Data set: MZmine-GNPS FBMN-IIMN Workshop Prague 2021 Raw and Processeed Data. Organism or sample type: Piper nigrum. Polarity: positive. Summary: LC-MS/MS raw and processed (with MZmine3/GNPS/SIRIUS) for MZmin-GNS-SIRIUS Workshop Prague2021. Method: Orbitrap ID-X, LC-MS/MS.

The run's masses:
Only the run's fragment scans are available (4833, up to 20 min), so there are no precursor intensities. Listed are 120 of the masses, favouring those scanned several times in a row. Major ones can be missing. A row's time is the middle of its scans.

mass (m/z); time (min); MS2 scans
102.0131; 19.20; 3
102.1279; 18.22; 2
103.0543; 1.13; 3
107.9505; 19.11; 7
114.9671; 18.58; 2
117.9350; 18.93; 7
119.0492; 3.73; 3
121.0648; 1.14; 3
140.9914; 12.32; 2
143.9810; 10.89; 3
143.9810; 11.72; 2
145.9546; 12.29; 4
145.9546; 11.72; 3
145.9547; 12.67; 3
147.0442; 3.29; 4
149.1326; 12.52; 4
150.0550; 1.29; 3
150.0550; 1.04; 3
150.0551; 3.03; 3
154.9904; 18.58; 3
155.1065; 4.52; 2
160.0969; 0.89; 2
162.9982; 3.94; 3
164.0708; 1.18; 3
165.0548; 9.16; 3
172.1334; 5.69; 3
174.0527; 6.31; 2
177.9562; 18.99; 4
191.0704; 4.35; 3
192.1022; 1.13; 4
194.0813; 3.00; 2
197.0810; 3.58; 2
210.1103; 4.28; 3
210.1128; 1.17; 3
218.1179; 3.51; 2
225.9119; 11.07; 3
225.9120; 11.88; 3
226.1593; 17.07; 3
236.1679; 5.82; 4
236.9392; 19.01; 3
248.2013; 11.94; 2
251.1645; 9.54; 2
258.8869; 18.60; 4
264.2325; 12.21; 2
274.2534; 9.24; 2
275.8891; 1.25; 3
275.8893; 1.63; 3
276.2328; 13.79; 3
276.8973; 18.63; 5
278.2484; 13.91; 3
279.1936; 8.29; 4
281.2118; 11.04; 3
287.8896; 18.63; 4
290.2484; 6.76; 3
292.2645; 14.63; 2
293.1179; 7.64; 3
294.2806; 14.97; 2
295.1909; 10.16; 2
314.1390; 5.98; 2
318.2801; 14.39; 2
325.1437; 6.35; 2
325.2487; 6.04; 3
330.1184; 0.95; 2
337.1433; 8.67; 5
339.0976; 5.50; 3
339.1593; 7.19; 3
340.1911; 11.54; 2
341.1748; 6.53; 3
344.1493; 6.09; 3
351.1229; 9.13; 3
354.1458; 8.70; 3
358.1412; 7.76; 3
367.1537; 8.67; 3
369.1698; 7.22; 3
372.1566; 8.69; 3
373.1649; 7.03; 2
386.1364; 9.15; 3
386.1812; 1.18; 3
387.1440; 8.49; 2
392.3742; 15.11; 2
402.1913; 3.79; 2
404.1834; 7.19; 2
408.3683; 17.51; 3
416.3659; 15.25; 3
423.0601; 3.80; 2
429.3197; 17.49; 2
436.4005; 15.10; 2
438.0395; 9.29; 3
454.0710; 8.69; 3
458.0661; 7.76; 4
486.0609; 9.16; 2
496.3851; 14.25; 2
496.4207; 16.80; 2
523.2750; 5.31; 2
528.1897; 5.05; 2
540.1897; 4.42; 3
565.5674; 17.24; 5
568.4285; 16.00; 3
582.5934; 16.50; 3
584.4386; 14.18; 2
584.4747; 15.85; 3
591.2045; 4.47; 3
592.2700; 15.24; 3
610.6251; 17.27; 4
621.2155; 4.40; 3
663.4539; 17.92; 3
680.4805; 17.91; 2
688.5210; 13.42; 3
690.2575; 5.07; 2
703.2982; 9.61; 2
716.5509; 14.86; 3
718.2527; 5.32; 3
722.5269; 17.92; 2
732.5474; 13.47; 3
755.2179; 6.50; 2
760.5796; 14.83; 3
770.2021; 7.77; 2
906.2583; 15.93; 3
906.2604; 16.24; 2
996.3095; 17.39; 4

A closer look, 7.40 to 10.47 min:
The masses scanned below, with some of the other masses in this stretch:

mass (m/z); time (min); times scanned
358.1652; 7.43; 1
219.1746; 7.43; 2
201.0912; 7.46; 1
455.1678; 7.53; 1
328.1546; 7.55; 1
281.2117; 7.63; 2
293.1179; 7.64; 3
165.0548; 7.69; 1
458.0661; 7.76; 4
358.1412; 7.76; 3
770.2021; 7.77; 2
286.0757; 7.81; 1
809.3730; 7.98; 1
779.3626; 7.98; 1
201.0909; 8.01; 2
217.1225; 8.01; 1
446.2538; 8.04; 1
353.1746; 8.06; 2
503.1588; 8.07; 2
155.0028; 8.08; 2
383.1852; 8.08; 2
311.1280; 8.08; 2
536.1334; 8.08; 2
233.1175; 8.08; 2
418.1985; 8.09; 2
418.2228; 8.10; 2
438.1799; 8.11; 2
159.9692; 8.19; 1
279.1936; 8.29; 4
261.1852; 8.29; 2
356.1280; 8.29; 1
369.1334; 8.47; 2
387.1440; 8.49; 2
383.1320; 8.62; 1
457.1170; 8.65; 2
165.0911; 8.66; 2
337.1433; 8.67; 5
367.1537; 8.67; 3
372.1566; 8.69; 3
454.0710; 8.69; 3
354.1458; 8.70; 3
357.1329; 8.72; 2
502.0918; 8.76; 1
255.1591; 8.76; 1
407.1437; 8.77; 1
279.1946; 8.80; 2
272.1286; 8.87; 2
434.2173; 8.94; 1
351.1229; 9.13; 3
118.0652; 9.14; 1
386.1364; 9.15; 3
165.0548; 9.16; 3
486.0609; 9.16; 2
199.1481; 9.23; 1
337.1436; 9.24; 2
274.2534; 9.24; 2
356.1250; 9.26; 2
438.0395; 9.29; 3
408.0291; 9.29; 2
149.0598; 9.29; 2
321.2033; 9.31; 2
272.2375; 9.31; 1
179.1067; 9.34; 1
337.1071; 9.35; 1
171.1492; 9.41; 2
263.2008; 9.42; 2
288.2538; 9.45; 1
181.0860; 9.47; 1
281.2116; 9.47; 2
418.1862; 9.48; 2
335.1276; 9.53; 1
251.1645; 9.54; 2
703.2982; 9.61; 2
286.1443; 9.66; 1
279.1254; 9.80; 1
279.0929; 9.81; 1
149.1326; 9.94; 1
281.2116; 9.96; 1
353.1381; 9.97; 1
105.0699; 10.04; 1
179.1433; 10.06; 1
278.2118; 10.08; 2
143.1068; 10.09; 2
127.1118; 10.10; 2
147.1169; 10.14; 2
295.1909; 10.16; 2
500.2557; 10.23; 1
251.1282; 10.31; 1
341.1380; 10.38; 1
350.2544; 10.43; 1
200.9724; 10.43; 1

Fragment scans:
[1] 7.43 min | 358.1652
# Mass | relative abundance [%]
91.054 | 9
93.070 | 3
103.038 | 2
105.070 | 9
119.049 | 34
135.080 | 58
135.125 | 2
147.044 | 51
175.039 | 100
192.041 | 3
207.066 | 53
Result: Composition C20H24NO5+; not identified further. (p = 1.00).
Peak assignments: 207.066: C11H11O4+ loss of C9H13NO; 175.039: C10H7O3+ loss of C10H17NO2; 147.044: C9H7O2+; 135.080: C9H11O+; 119.049: C8H7O+; 105.070: C8H9+; 91.054: C7H7+

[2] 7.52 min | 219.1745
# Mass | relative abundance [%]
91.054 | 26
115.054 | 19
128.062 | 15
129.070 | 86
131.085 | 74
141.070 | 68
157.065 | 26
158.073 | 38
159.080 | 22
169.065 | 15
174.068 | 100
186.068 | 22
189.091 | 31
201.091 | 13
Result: Composition C15H23O+; not identified further. Some main peaks are unassigned, so the spectrum may be mixed.

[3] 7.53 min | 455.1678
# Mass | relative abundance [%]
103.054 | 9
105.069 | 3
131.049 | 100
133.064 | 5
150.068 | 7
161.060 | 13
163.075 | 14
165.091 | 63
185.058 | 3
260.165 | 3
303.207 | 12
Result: Candidate ion formulas, none certain: C23H28NaO8+, score 0.80. If right, neutral C23H28O8, [M+Na]+. Assuming C23H28NaO8+: fragments: 165.091 C10H13O2+, 163.075 C10H11O2+, 161.060 C10H9O2+, 133.064 C9H9O+, 131.049 C9H7O+, 103.054 C8H7+. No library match.

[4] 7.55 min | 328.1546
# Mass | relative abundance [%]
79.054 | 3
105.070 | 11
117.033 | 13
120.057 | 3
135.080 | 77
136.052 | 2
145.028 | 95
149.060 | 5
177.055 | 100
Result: Composition C19H22NO4+; not identified further. (p = 1.00). Likely class: Phenols.
Peak assignments: 177.055: C10H9O3+ loss of C9H13NO; 149.060: C9H9O2+ loss of C10H13NO2; 145.028: C9H5O2+ loss of C10H17NO2; 135.080: C9H11O+ loss of C10H11NO3; 117.033: C8H5O+; 105.070: C8H9+

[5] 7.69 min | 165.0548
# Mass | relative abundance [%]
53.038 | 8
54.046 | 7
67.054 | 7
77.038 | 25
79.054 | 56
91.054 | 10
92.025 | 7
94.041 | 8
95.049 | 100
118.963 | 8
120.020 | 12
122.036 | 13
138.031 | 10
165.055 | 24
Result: Composition C9H9O3+; not identified further. (p = 1.00).
Peak assignments: 165.055: C9H9O3+ (precursor); 122.036: C7H6O2+•; 120.020: C7H4O2+•; 95.049: C6H7O+ loss of C3H2O2; 91.054: C7H7+ loss of C2H2O3; 79.054: C6H7+ loss of C3H2O3; 77.038: C6H5+ loss of C3H4O3; 67.054: C5H7+ loss of C4H2O3; 53.038: C4H5+ loss of C5H4O3

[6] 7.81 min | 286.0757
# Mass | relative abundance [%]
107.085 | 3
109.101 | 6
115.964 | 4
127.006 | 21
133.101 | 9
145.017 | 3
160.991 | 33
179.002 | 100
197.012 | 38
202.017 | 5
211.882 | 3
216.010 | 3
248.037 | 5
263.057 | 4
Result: Small ions: 133.101 C10H13+, 109.101 C8H13+. No confident formula. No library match.

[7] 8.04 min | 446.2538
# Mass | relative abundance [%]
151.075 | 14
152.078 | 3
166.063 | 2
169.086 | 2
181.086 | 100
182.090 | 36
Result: Best ion formula, uncertain: C25H36NO6+. (p = 0.60).
Peak assignments: 181.086: C10H13O3+; 151.075: C9H11O2+

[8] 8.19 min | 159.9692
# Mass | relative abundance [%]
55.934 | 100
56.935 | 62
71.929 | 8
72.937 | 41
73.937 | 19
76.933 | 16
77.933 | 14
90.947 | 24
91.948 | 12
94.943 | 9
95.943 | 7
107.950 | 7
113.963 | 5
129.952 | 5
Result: Reads as inorganic or metal-containing ion. (p = 0.65)

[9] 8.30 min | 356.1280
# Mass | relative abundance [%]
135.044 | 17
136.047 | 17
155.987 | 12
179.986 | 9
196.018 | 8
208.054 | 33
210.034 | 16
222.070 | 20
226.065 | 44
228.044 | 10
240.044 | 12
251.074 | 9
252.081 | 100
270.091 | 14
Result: Candidate ion formulas, none certain: C15H22N3O5S+, score 0.47. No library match.

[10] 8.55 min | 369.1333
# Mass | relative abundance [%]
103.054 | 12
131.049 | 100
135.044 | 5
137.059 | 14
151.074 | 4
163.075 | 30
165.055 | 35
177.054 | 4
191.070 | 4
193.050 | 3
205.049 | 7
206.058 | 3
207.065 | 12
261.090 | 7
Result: Best ion formula, uncertain: C21H21O6+. (p = 0.80).
Peak assignments: 261.090: C18H13O2+ loss of C3H8O4; 207.065: C11H11O4+ loss of C10H10O2; 205.049: C11H9O4+ loss of C10H12O2; 177.054: C10H9O3+ loss of C11H12O3; 165.055: C9H9O3+; 163.075: C10H11O2+; 137.059: C8H9O2+; 135.044: C8H7O2+; 131.049: C9H7O+; 103.054: C8H7+

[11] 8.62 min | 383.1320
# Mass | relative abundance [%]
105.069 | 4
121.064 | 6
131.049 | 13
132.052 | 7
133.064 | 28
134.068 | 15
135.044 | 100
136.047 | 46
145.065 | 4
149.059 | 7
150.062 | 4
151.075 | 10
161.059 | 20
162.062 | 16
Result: No confident formula. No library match.

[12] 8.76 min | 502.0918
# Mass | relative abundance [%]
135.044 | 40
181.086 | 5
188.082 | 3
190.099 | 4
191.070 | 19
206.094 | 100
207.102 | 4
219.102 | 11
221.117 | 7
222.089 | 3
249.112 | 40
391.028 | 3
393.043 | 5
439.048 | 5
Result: Candidate ion formulas, none certain: C22H20N3O9S+, score 0.14. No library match.

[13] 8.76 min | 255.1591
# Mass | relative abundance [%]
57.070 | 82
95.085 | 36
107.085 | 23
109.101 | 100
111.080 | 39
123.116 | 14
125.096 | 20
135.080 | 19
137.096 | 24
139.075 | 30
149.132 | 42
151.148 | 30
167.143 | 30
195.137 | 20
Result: C14H23O4+; most likely C14H22O4 as [M+H]+. No structure assigned. (p = 0.85).
Peak assignments: 195.137: C12H19O2+ loss of C2H4O2; 167.143: C11H19O+ loss of C3H4O3; 151.148: C11H19+ loss of C3H4O4; 149.132: C11H17+ loss of C3H6O4; 139.075: C8H11O2+ loss of C6H12O2; 137.096: C9H13O+ loss of C5H10O3; 135.080: C9H11O+ loss of C5H12O3; 125.096: C8H13O+ loss of C6H10O3; 123.116: C9H15+ loss of C5H8O4; 111.080: C7H11O+ loss of C7H12O3; 109.101: C8H13+ loss of C6H10O4; 107.085: C8H11+ loss of C6H12O4; 95.085: C7H11+ loss of C7H12O4; 57.070: C4H9+ loss of C10H14O4

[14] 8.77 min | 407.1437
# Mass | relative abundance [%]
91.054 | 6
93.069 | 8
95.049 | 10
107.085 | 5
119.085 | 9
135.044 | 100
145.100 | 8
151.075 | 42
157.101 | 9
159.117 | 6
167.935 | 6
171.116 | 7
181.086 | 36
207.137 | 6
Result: Small ions: 171.116 C13H15+, 157.101 C12H13+, 145.100 C11H13+, 119.085 C9H11+, 107.085 C8H11+, 95.049 C6H7O+, 93.069 C7H9+, 91.054 C7H7+. No confident formula. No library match.

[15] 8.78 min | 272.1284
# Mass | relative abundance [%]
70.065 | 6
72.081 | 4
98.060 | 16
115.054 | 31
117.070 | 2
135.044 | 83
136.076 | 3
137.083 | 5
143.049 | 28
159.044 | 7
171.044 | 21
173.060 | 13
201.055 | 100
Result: [M+H]+, C16H17NO3, O=C(C=CC=Cc1ccc2c(c1)OCO2)N1CCCC1, Piperyline [level 2].
Peak assignments: 201.055: C12H9O3+ (piece *C(=O)C=CC=Cc1ccc2c(c1)OCO2); 173.060: C11H9O2+ (piece *C=CC=Cc1ccc2c(c1)OCO2); 171.044: C11H7O2+ loss of C5H11NO; 159.044: C10H7O2+ loss of C6H11NO; 143.049: C10H7O+ loss of C6H11NO2; 136.076: C8H10NO+ loss of C8H8O2; 135.044: C8H7O2+ loss of C8H11NO; 117.070: C9H9+ loss of C7H9NO3; 115.054: C9H7+ loss of C7H11NO3; 98.060: C5H8NO+ (piece *C(=O)N1CCCC1)

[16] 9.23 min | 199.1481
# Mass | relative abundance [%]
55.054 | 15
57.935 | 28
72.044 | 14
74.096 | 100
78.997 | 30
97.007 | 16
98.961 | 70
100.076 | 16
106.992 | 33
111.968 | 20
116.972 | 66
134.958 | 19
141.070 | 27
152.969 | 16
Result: Best ion formula, uncertain: C15H19+. Another ion of the same compound would help confirm this. Some main peaks are unassigned, so the spectrum may be mixed.

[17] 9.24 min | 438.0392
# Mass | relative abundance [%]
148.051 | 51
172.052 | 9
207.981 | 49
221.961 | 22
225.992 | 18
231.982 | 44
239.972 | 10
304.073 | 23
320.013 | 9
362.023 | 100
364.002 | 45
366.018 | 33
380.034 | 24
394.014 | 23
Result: Candidate ion formulas, none certain: C20H12N3O7S+, score 0.75. If right, neutral C20H11N3O7S, [M+H]+. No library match.

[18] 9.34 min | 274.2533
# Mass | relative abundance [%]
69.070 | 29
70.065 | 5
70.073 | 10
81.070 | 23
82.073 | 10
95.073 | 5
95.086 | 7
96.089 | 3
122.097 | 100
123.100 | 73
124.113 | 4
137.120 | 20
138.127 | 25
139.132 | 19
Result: Small ions: 138.127 C9H16N+, 95.086 C7H11+, 81.070 C6H9+, 69.070 C5H9+. No confident formula. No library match.

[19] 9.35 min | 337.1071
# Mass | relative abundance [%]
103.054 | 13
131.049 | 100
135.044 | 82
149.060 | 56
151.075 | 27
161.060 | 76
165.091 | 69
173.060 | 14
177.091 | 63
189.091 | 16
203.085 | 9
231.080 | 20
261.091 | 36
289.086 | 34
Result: Tentatively Hinokinin, O=C1OCC(Cc2ccc3c(c2)OCO3)C1Cc1ccc2c(c1)OCO2 or a related isomer (C20H18O6, [M+H-H2O]+). (p = 0.53).
Peak assignments: 289.086: C19H13O3+ loss of CH4O2; 261.091: C18H13O2+ loss of C2H4O3; 231.080: C17H11O+ loss of C3H6O4; 203.085: C16H11+ loss of C4H6O5; 189.091: C12H13O2+ loss of C8H4O3; 173.060: C11H9O2+ loss of C9H8O3; 161.060: C10H9O2+ loss of C10H8O3; 151.075: C9H11O2+ loss of C11H6O3; 149.060: C9H9O2+ loss of C11H8O3; 135.044: C8H7O2+; 131.049: C9H7O+; 103.054: C8H7+
Chance of each structure for C20H18O6 [M+H-H2O]+: Hinokinin, O=C1OCC(Cc2ccc3c(c2)OCO3)C1Cc1ccc2c(c1)OCO2, p=39%; Sesamin, c1cc2c(cc1C1OCC3C(c4ccc5c(c4)OCO5)OCC13)OCO2, p=6%; not listed, p=55%

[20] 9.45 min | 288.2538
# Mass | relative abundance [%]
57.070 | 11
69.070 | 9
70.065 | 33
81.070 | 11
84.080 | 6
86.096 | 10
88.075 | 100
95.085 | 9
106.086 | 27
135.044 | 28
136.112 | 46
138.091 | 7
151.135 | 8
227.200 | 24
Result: Tentative: Lauryl diethanolamide (C16H33NO3, [M+H]+), OCCN(CCO)C(=O)CCCCCCCCCCC, or a close isomer. The spectrum does not place double bonds or branches.
Peak assignments: 227.200: C14H27O2+ loss of C2H7NO; 106.086: C4H12NO2+ loss of C12H22O; 95.085: C7H11+; 88.075: C4H10NO+; 81.070: C6H9+; 70.065: C4H8N+; 69.070: C5H9+; 57.070: C4H9+

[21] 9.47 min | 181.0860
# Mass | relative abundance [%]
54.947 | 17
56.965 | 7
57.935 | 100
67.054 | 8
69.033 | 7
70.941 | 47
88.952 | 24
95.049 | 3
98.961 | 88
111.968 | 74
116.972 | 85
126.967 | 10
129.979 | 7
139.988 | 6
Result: Best ion formula, uncertain: C10H13O3+. Possibly formed in the source. Some main peaks are unassigned, so the spectrum may be mixed.

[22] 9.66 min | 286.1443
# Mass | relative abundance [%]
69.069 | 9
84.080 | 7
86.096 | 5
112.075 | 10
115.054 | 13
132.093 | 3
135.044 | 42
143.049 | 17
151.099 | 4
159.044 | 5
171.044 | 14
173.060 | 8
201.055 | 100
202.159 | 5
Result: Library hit: Piperine; C17H19NO3; [M+H]+; O=C(C=CC=Cc1ccc2c(c1)OCO2)N1CCCCC1.
Peak assignments: 201.055: C12H9O3+ (piece *C(=O)C=CC=Cc1ccc2c(c1)OCO2); 173.060: C11H9O2+ (piece *C=CC=Cc1ccc2c(c1)OCO2); 171.044: C11H7O2+ loss of C6H13NO; 159.044: C10H7O2+ loss of C7H13NO; 143.049: C10H7O+ loss of C7H13NO2; 135.044: C8H7O2+ loss of C9H13NO; 115.054: C9H7+ loss of C8H13NO3; 112.075: C6H10NO+ (piece *C(=O)N1CCCCC1); 86.096: C5H12N+ (piece *N1CCCCC1); 84.080: C5H10N+ tetrahydropyridinium (piperidine type); 69.069: C5H9+

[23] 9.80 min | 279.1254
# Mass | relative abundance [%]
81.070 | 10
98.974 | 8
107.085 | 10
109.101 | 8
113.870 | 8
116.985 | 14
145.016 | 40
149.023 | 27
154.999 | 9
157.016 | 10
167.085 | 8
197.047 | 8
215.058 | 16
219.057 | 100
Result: Small ions: 109.101 C8H13+, 107.085 C8H11+, 81.070 C6H9+. Candidate ion formulas, none certain: C15H20ClN2O+, score 0.19. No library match.

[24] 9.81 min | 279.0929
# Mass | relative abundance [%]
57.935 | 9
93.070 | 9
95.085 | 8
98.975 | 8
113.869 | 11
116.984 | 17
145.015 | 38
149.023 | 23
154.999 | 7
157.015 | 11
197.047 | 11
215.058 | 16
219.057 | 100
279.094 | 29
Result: Best ion formula, uncertain: C18H16OP+. This spectrum alone may not be enough to confirm it. Some main peaks are unassigned, so the spectrum may be mixed.

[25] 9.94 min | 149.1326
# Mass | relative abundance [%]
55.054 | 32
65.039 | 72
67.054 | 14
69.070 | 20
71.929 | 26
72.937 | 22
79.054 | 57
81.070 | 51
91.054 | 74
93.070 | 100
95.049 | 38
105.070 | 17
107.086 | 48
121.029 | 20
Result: Composition C11H17+; not identified further. (p = 1.00).
Peak assignments: 107.086: C8H11+ loss of C3H6; 105.070: C8H9+ loss of C3H8; 93.070: C7H9+ loss of C4H8; 91.054: C7H7+ loss of C4H10; 81.070: C6H9+ loss of C5H8; 79.054: C6H7+ loss of C5H10; 69.070: C5H9+ loss of C6H8; 67.054: C5H7+ loss of C6H10; 65.039: C5H5+ loss of C6H12; 55.054: C4H7+ loss of C7H10

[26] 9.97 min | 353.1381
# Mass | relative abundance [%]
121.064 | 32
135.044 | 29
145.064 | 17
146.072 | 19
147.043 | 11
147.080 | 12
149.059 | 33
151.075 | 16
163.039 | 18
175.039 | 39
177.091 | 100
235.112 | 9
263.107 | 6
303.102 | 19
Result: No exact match. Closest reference: arctigenin, COc1cc(CC2C(=O)OCC2Cc2ccc(OC)c(OC)c2)ccc1O ([M+H-H2O]+ 355.1540), shifted by -2.0157 (-H2). That gives C21H21O5+. The formula is firmer than the structure.
Peak assignments: 235.112: C17H15O+ loss of C4H6O4; 177.091: C11H13O2+ loss of C10H8O3; 175.039: C10H7O3+ loss of C11H14O2; 163.039: C9H7O3+ loss of C12H14O2; 151.075: C9H11O2+; 149.059: C9H9O2+; 147.080: C10H11O+; 147.043: C9H7O2+; 146.072: C10H10O+•; 145.064: C10H9O+; 135.044: C8H7O2+; 121.064: C8H9O+

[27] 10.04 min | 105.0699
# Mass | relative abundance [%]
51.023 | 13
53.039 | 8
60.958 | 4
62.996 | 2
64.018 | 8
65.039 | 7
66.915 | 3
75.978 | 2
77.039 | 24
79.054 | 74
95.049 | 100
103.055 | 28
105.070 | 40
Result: Composition C8H9+; not identified further.

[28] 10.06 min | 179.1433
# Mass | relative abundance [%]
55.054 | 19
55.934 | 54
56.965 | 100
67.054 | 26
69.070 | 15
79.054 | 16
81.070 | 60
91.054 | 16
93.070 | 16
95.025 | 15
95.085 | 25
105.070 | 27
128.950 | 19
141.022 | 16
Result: Best ion formula, uncertain: C12H19O+. Some main peaks are unassigned, so the spectrum may be mixed.

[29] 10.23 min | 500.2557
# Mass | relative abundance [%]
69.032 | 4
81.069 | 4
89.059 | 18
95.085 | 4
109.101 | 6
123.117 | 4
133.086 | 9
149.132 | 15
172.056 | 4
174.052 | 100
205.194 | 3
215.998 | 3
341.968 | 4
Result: Small ions: 149.132 C11H17+, 133.086 C6H13O3+, 109.101 C8H13+, 89.059 C4H9O2+. No confident formula. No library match.

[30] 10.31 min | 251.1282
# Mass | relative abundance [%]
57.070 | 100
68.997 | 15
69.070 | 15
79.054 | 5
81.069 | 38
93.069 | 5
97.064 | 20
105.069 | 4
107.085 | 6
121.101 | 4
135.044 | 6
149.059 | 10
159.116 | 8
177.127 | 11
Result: C14H19O4+; most likely C14H18O4 as [M+H]+. No structure assigned. (p = 0.99).
Peak assignments: 177.127: C12H17O+ loss of C2H2O3; 159.116: C12H15+ loss of C2H4O4; 149.059: C9H9O2+ loss of C5H10O2; 135.044: C8H7O2+ loss of C6H12O2; 107.085: C8H11+ loss of C6H8O4; 97.064: C6H9O+ loss of C8H10O3; 93.069: C7H9+ loss of C7H10O4; 81.069: C6H9+ loss of C8H10O4; 79.054: C6H7+ loss of C8H12O4; 69.070: C5H9+ loss of C9H10O4; 68.997: C3HO2+ loss of C11H18O2; 57.070: C4H9+ loss of C10H10O4
Chance of each structure for C14H18O4 [M+H]+: 3,6-ditert-butylfuro[3,2-b]furan-2,5-dione, CC(C)(C)C1=C2OC(=O)C(C(C)(C)C)=C2OC1=O, p=10%; 1,4-ditert-butylfuro[3,4-c]furan-3,6-dione, CC(C)(C)C1=C2C(=O)OC(C(C)(C)C)=C2C(=O)O1, p=7%; C=CC1(C)COC(=O)C12OC(C(C)CC)=CC2=O, p=6%; not listed, p=77%

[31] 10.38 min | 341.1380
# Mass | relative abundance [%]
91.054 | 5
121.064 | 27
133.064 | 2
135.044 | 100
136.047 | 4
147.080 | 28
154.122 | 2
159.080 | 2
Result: C20H21O5+; most likely C20H20O5 as [M+H]+. No structure assigned. (p = 0.88).
Peak assignments: 147.080: C10H11O+ loss of C10H10O4; 135.044: C8H7O2+; 121.064: C8H9O+; 91.054: C7H7+

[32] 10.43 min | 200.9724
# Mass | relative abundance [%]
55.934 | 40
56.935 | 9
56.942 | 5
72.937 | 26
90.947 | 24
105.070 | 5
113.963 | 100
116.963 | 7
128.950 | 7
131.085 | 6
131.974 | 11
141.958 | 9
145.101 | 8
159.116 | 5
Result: Reads as inorganic or metal-containing ion. (p = 0.80)

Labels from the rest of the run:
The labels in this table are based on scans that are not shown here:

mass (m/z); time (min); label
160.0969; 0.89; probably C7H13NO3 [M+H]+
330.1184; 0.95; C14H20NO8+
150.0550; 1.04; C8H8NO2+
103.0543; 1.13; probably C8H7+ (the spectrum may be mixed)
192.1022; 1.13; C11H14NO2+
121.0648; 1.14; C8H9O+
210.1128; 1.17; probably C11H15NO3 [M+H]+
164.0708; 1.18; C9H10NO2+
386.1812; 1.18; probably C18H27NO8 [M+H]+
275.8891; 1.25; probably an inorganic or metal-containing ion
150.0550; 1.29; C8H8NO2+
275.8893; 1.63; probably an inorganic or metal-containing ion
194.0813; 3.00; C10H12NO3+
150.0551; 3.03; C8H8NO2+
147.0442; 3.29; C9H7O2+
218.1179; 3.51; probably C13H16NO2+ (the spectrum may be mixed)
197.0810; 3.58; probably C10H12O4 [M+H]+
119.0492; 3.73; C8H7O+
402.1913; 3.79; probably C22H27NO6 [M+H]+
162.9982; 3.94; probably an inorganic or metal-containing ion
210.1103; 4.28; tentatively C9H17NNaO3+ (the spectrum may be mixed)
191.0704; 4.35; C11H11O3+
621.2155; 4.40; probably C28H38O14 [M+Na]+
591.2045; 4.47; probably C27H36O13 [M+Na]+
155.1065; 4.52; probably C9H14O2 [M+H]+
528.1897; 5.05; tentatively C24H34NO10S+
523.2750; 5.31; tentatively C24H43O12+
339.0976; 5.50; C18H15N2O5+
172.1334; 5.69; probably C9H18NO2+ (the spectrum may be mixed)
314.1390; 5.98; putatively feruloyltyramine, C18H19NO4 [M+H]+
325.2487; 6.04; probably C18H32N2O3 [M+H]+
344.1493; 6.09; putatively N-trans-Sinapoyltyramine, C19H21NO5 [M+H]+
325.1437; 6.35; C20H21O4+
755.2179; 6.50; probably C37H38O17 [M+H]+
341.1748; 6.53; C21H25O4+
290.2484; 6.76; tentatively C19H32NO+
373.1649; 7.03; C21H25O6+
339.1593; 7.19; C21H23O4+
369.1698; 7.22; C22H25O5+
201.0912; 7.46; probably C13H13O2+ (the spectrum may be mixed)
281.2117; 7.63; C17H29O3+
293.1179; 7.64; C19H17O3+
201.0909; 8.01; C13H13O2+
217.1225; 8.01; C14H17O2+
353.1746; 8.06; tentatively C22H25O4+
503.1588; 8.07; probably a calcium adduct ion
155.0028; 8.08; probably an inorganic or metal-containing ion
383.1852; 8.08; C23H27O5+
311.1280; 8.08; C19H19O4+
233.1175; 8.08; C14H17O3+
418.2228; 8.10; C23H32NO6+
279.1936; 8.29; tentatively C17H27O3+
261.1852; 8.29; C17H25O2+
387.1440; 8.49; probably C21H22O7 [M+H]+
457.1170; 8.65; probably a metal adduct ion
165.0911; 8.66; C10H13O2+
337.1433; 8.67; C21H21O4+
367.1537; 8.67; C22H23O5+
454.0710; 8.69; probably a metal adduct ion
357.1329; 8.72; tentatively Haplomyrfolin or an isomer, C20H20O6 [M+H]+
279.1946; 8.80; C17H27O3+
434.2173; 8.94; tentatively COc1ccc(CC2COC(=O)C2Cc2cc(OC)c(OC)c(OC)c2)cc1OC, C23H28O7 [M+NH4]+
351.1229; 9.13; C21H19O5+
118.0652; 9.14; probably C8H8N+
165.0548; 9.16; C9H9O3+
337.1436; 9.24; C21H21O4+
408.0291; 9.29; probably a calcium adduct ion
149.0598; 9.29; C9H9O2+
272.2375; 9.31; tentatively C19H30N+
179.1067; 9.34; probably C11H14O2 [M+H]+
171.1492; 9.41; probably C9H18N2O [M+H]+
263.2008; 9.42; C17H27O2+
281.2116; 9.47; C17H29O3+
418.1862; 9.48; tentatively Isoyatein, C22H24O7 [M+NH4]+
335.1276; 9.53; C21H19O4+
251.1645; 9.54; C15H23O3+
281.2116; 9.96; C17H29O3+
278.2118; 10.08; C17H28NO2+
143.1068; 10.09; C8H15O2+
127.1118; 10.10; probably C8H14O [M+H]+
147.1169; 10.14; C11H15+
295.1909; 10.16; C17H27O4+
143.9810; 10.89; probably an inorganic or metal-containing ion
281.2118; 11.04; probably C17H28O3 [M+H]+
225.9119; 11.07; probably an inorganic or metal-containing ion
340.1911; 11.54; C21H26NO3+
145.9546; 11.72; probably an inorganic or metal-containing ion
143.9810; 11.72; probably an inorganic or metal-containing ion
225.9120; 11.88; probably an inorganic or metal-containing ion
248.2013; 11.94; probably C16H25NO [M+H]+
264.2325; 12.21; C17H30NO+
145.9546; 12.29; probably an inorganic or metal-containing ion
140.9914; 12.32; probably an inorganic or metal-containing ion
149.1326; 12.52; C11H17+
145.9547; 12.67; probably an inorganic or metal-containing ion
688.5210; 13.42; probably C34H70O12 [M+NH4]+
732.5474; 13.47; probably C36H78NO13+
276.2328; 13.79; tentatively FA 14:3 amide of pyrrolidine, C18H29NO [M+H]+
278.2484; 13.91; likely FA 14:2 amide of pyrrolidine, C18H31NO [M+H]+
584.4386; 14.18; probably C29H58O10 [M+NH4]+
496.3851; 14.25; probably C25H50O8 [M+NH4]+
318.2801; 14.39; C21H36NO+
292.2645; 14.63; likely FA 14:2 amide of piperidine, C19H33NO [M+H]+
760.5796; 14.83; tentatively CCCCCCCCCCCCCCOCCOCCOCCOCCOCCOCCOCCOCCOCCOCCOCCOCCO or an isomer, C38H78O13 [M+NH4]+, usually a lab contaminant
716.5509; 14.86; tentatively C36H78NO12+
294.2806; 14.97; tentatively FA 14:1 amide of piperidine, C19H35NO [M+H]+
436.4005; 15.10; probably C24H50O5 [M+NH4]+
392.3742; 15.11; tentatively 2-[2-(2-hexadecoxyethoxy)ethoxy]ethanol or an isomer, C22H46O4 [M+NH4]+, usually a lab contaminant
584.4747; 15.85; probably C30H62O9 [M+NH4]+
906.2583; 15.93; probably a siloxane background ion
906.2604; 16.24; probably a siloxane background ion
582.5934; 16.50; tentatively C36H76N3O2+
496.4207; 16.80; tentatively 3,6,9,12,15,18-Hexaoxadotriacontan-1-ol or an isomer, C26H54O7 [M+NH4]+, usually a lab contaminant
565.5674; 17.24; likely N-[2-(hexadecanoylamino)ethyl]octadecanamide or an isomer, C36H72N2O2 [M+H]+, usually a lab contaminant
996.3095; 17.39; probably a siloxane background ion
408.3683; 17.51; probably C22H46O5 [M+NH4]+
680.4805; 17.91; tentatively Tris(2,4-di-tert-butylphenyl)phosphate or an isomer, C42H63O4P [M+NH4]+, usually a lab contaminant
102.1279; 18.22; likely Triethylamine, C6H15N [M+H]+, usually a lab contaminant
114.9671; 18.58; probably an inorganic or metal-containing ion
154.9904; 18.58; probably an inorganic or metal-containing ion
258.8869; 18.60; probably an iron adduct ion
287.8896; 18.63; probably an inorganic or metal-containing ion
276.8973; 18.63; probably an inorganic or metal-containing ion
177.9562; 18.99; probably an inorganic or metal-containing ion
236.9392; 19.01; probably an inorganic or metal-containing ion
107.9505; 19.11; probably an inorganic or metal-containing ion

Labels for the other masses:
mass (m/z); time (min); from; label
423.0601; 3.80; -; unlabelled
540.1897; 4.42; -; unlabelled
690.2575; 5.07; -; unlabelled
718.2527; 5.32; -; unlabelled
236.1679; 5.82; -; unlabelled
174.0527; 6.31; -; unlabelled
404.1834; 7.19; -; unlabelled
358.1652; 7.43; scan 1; C20H24NO5+
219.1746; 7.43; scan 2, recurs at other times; probably C15H23O+ (the spectrum may be mixed) (perhaps background, or a peak's tail)
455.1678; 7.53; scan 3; unlabelled
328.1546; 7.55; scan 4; C19H22NO4+
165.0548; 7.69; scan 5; C9H9O3+
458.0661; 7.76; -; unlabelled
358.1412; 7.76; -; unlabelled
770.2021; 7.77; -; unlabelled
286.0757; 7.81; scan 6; unlabelled
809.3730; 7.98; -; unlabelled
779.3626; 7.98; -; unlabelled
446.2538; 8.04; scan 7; tentatively C25H36NO6+
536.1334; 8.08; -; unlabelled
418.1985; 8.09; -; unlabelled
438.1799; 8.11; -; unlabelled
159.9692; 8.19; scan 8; probably an inorganic or metal-containing ion
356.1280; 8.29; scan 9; unlabelled
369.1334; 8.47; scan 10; tentatively C21H21O6+
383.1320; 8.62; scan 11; unlabelled
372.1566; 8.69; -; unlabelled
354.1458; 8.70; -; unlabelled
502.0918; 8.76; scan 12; unlabelled
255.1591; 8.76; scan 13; probably C14H22O4 [M+H]+
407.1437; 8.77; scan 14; unlabelled
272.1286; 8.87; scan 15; putatively Piperyline, C16H17NO3 [M+H]+
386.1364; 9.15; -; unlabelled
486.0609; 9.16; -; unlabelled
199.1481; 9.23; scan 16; tentatively C15H19+ (the spectrum may be mixed)
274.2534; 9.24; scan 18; unlabelled
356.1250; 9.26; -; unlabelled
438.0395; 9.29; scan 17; unlabelled
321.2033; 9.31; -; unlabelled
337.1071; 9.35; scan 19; tentatively Hinokinin or an isomer, C20H18O6 [M+H-H2O]+
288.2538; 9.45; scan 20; tentatively Lauryl diethanolamide or an isomer, C16H33NO3 [M+H]+, usually a lab contaminant
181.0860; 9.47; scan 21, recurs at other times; tentatively C10H13O3+ (the spectrum may be mixed) (perhaps background, or a peak's tail)
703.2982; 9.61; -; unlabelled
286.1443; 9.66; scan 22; putatively Piperine, C17H19NO3 [M+H]+
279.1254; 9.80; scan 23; unlabelled
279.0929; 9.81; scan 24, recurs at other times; tentatively C18H16OP+ (the spectrum may be mixed) (perhaps background, or a peak's tail)
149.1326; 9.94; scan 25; C11H17+
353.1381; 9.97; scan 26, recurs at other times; C21H21O5+ (perhaps background, or a peak's tail)
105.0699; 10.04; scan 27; probably C8H9+
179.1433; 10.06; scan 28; tentatively C12H19O+ (the spectrum may be mixed)
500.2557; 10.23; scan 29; unlabelled
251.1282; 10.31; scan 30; probably C14H18O4 [M+H]+
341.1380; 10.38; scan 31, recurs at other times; probably C20H20O5 [M+H]+ (perhaps background, or a peak's tail)
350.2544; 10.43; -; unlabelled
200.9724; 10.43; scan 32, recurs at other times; probably an inorganic or metal-containing ion (perhaps background, or a peak's tail)
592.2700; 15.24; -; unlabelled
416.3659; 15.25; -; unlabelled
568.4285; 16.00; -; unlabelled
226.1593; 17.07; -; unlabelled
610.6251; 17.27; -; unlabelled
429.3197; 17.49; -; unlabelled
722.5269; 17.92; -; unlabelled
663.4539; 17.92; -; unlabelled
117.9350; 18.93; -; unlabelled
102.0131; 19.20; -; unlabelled